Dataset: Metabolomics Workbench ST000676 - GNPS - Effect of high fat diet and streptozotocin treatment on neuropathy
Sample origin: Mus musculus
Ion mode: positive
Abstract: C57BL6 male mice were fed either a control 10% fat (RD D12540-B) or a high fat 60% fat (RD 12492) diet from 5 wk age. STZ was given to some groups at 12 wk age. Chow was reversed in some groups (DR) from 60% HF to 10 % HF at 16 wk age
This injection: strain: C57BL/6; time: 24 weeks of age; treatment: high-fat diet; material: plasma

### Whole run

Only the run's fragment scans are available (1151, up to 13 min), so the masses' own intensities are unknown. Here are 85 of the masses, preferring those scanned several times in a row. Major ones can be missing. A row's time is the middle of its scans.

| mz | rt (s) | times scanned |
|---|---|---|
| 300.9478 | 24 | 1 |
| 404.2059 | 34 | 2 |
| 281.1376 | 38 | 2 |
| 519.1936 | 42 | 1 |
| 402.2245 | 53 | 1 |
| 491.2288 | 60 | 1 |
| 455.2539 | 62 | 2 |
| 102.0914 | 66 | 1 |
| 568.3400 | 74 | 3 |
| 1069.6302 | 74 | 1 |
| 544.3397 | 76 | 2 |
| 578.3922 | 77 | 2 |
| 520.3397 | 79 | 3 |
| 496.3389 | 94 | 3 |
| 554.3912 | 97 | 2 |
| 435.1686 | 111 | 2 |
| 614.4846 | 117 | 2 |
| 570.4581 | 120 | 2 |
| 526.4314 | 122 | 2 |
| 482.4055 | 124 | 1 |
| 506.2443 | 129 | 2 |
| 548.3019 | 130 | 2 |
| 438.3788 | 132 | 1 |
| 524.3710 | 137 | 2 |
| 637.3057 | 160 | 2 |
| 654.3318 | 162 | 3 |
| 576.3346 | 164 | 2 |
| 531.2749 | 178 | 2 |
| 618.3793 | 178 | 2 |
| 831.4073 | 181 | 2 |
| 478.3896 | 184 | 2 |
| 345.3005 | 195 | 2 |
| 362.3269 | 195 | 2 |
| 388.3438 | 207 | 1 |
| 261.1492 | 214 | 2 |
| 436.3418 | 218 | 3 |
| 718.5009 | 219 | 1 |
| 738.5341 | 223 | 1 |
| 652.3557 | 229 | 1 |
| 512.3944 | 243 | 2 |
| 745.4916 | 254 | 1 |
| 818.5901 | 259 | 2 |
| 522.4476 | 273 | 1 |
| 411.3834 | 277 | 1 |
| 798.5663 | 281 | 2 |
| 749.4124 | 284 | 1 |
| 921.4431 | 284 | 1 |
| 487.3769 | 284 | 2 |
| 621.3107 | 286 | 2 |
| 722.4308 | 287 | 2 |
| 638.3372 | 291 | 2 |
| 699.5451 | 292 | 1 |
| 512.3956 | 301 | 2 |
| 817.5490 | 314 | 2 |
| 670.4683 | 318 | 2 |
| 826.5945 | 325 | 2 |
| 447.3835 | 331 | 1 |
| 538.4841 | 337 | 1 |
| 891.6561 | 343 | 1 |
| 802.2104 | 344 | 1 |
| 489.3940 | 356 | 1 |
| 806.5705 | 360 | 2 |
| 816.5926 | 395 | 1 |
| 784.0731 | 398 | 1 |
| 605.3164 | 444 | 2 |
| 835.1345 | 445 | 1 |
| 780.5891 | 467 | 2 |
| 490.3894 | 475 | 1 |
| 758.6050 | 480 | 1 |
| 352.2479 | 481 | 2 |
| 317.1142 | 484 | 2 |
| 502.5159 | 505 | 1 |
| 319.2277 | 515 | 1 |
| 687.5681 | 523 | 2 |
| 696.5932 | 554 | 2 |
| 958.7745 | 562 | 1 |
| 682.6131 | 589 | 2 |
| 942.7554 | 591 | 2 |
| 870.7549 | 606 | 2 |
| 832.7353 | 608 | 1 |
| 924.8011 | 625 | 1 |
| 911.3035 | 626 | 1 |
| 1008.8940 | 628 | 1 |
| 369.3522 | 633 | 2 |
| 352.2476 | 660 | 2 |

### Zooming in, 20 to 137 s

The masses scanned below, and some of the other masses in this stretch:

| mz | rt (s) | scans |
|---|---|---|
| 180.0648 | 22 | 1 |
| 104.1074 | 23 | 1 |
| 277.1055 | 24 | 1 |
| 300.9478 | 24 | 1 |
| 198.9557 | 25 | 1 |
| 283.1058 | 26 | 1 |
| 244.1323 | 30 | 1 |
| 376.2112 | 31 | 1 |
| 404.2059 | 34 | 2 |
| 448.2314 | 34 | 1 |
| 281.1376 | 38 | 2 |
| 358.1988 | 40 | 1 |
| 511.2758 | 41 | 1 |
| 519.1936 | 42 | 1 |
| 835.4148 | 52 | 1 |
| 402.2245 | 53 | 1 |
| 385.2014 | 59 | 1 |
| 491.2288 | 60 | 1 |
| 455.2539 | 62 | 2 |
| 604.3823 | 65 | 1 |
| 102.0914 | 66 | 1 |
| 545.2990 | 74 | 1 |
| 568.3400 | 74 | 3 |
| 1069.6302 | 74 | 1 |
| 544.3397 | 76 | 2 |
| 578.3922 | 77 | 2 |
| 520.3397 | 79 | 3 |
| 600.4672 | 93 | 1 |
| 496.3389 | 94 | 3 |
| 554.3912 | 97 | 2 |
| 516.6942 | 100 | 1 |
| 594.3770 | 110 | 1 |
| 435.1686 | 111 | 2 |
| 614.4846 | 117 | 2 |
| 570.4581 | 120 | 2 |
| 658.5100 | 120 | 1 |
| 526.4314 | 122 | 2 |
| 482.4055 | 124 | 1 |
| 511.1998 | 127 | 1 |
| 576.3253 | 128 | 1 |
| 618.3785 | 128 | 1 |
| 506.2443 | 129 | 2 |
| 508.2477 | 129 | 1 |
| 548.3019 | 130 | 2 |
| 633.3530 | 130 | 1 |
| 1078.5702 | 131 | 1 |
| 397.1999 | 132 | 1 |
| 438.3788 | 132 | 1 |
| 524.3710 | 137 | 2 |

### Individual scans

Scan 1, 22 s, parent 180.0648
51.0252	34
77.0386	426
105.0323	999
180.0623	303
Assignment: The ion is C9H10NO3+. (p = 0.98). Likely class: Benzene and substituted derivatives.
Peaks: m/z 77.0386 C6H5+ (loss of C3H5NO3) | m/z 105.0323 C7H5O+ (loss of C2H5NO2)

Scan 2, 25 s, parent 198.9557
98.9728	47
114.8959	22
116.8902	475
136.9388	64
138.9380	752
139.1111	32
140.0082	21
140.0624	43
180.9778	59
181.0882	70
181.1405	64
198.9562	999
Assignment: Reads as inorganic or metal-containing ion. (p = 0.80)

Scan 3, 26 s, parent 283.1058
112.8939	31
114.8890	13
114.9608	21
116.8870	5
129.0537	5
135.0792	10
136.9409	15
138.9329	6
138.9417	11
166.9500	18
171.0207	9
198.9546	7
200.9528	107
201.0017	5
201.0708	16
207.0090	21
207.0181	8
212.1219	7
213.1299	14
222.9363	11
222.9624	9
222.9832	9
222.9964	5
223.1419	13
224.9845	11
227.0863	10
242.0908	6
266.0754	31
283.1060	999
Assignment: Ion formula probably C11H20KN2O4+. This ion alone may not settle the call.

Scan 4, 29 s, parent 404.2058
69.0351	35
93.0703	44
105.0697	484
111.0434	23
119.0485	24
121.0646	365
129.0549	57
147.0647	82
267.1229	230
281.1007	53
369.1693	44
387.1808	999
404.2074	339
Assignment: Likely formula C22H26O6 ([M+NH4]+, ion C22H30NO6+). (p = 0.99).
Peaks: m/z 93.0703 C7H9+ | m/z 105.0697 C8H9+ | m/z 121.0646 C8H9O+ | m/z 129.0549 C6H9O3+ | m/z 147.0647 C6H11O4+ | m/z 267.1229 C14H19O5+ (loss of C8H11NO) | m/z 281.1007 C14H17O6+ (loss of C8H13N) | m/z 369.1693 C22H25O5+ (loss of H2O + NH3) | m/z 387.1808 C22H27O6+ (loss of NH3) | m/z 404.2074 C22H30NO6+ precursor
Possible structures for C22H26O6 [M+NH4]+ (probability): Cc1ccc(C2OC3COC(c4ccc(C)cc4)OC3C(C(O)CO)O2)cc1, p=0.47 | Cc1cccc(C2OC3COC(c4cccc(C)c4)OC3C(C(O)CO)O2)c1, p=0.06 | Cc1ccccc1C1OC2COC(c3ccccc3C)OC2C(C(O)CO)O1, p=0.05 | Cc1ccc(C2OCC(C3OC(c4ccc(C)cc4)OC3C(O)CO)O2)cc1, p=0.04 | not listed, p=0.38

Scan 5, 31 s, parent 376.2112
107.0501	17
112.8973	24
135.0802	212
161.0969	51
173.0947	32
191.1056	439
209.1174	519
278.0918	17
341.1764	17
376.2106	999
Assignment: Bisphenol A (2,3-dihydroxypropyl) glycidyl ether, C21H26O5, [M+NH4]+, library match (level 2). SMILES CC(C)(c1ccc(OCC(O)CO)cc1)c1ccc(OCC2CO2)cc1.
Peaks: m/z 135.0802 C9H11O+ | m/z 161.0969 C11H13O+ | m/z 173.0947 C12H13O+ | m/z 191.1056 C12H15O2+ from *C(C)(C)c1ccc(OCC2CO2)cc1 | m/z 209.1174 C12H17O3+ from *C(C)(C)c1ccc(OCC(O)CO)cc1 | m/z 341.1764 C21H25O4+ (loss of H2O + NH3) | m/z 376.2106 C21H30NO5+ precursor

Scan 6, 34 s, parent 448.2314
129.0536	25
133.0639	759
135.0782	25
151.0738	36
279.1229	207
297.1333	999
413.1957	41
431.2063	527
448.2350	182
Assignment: Likely formula C24H30O7 ([M+NH4]+, ion C24H34NO7+). (p = 0.97).
Peaks: m/z 133.0639 C9H9O+ | m/z 279.1229 C15H19O5+ (loss of C9H15NO2) | m/z 297.1333 C15H21O6+ (loss of C9H13NO) | m/z 413.1957 C24H29O6+ (loss of H2O + NH3) | m/z 431.2063 C24H31O7+ (loss of NH3) | m/z 448.2350 C24H34NO7+ precursor

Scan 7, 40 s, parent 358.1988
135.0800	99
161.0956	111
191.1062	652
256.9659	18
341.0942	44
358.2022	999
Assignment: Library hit: Bisphenol A diglycidyl ether; C21H24O4; [M+NH4]+; CC(C)(c1ccc(OCC2CO2)cc1)c1ccc(OCC2CO2)cc1. Compound class: Benzene and substituted derivatives.
Peaks: m/z 135.0800 C9H11O+ | m/z 161.0956 C11H13O+ (loss of C10H15NO3) | m/z 191.1062 C12H15O2+ from *C(C)(C)c1ccc(OCC2CO2)cc1 | m/z 358.2022 C21H28NO4+ precursor

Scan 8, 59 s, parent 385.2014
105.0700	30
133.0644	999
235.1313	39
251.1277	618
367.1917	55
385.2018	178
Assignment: The ion is C23H29O5+. (p = 0.99).
Peaks: m/z 133.0644 C9H9O+ | m/z 251.1277 C14H19O4+ (loss of C9H10O) | m/z 367.1917 C23H27O4+ (loss of H2O) | m/z 385.2018 C23H29O5+ precursor

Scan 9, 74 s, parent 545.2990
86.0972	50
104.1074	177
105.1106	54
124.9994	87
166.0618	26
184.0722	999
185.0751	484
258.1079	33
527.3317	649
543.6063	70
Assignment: Small ions: 104.1074 C5H14NO+, 86.0972 C5H12N+. Possible markers: 104.1074 (choline). No confident formula. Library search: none.

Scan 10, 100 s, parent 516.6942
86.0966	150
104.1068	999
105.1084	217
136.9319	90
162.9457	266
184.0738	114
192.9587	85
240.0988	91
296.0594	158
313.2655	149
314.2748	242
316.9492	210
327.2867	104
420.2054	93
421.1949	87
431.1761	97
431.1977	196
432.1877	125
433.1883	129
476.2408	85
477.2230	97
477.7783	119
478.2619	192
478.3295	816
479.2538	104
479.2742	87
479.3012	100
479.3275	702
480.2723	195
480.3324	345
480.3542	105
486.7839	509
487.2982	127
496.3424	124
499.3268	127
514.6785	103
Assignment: Small ions: 104.1068 C5H14NO+, 86.0966 C5H12N+. Possible markers: 104.1068 (choline). No confident formula. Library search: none.

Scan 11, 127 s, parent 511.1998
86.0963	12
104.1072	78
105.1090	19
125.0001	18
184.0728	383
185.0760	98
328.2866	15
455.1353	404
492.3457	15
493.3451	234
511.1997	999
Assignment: Precursor loses C4H8 to 455.1353. Small ions: 104.1072 C5H14NO+. Possible markers: 104.1072 (choline). No confident formula. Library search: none.

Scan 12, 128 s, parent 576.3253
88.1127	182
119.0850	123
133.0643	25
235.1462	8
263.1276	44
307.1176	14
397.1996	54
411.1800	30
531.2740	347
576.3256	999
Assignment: Small ions: 119.0850 C9H11+, 88.1127 C5H14N+. No confident formula. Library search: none.

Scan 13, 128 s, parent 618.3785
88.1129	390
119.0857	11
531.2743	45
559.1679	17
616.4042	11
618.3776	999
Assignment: Small ions: 88.1129 C5H14N+. Candidate ion formulas, none certain: C38H52NO6+ 0.19. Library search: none.

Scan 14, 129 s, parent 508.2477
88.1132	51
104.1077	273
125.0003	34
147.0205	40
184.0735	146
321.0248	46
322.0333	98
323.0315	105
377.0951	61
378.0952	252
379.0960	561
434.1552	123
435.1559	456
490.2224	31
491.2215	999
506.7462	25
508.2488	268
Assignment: Precursor loses NH3 to 491.2215. Candidate ion formulas, none certain: C33H34NO4+ 0.52; C25H38N3O6S+ 0.42. Under C33H34NO4+: fragments: 491.2215 C33H31O4+, 435.1559 C29H23O4+, 379.0960 C25H15O4+. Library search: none.

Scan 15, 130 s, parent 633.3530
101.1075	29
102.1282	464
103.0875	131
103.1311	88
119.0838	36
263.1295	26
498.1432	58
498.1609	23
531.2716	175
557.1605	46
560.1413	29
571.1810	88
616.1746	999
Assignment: Small ions: 103.0875 C4H11N2O+, 102.1282 C6H16N+. No confident formula. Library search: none.

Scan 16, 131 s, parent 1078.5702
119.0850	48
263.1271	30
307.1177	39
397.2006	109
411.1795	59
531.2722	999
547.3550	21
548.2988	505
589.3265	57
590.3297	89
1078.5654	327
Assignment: Ion formula probably C66H80NO12+. This ion alone may not settle the call. Much of the strong signal is not assigned to this ion.

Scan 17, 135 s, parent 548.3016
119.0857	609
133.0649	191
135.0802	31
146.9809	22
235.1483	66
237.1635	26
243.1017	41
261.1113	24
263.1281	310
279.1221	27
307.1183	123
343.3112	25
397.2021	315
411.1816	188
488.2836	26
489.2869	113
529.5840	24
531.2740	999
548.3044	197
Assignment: Likely formula C33H38O6 ([M+NH4]+, ion C33H42NO6+). (p = 0.89).
Peaks: m/z 119.0857 C9H11+ | m/z 133.0649 C9H9O+ | m/z 235.1483 C18H19+ | m/z 243.1017 C15H15O3+ | m/z 263.1281 C15H19O4+ | m/z 307.1183 C16H19O6+ | m/z 397.2021 C24H29O5+ (loss of C9H13NO) | m/z 411.1816 C24H27O6+ (loss of C9H15N) | m/z 489.2869 C31H39NO4+• | m/z 531.2740 C33H39O6+ (loss of NH3) | m/z 548.3044 C33H42NO6+ precursor

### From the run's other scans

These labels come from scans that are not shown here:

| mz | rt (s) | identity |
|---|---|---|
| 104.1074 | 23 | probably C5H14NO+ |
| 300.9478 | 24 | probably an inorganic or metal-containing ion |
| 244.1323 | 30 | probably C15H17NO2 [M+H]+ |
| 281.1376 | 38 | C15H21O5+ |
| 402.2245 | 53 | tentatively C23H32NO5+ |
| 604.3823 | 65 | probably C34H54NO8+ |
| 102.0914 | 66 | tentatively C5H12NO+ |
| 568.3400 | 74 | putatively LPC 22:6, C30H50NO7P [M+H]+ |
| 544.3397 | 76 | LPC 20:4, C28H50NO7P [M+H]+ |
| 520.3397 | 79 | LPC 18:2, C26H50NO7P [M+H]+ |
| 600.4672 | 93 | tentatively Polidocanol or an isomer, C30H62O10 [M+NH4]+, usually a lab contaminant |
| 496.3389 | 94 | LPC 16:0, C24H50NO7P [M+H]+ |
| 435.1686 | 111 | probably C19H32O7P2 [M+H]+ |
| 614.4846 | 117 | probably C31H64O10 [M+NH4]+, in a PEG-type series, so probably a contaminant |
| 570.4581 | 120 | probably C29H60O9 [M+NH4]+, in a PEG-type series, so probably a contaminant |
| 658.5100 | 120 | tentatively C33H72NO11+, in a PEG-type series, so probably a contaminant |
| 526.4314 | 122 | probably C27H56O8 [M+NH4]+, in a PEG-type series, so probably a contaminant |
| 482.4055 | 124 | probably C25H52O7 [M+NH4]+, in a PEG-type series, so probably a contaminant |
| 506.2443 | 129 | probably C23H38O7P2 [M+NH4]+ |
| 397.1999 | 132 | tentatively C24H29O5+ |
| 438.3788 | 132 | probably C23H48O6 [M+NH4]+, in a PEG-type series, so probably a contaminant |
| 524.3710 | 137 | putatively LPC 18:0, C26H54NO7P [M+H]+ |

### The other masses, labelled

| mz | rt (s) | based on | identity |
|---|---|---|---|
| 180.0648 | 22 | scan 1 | C9H10NO3+ |
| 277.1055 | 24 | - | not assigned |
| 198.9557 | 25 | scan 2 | probably an inorganic or metal-containing ion |
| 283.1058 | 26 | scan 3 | tentatively C11H20KN2O4+ |
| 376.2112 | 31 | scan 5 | putatively Bisphenol A (2,3-dihydroxypropyl) glycidyl ether, C21H26O5 [M+NH4]+, usually a lab contaminant |
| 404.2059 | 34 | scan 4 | probably C22H26O6 [M+NH4]+ |
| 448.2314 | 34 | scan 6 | probably C24H30O7 [M+NH4]+ |
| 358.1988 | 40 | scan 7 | putatively Bisphenol A diglycidyl ether, C21H24O4 [M+NH4]+, usually a lab contaminant |
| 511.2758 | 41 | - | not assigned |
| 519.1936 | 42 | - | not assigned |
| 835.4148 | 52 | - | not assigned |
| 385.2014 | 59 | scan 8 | C23H29O5+ |
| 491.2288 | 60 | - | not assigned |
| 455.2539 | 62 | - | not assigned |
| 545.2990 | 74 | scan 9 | not assigned |
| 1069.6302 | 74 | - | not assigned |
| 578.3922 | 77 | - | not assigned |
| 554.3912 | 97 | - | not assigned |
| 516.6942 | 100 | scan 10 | not assigned |
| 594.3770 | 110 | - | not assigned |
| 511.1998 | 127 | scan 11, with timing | probably [M+Na]+ of the molecule that gives 506.2443 (C23H38O7P2) |
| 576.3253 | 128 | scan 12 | not assigned |
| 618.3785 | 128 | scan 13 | not assigned |
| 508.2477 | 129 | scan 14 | not assigned |
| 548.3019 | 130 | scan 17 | probably C33H38O6 [M+NH4]+ |
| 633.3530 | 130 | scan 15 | not assigned |
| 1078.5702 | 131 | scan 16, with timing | probably [2M+NH4]+ of the molecule that gives 548.3019 (C33H38O6) |

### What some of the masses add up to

- At 129 s, 2 masses probably come from one molecule, C23H38O7P2: 506.2443 [M+NH4]+ and 511.1998 [M+Na]+.
- At 130 s, 2 masses probably come from one molecule, C33H38O6: 548.3019 [M+NH4]+ and 1078.5702 [2M+NH4]+.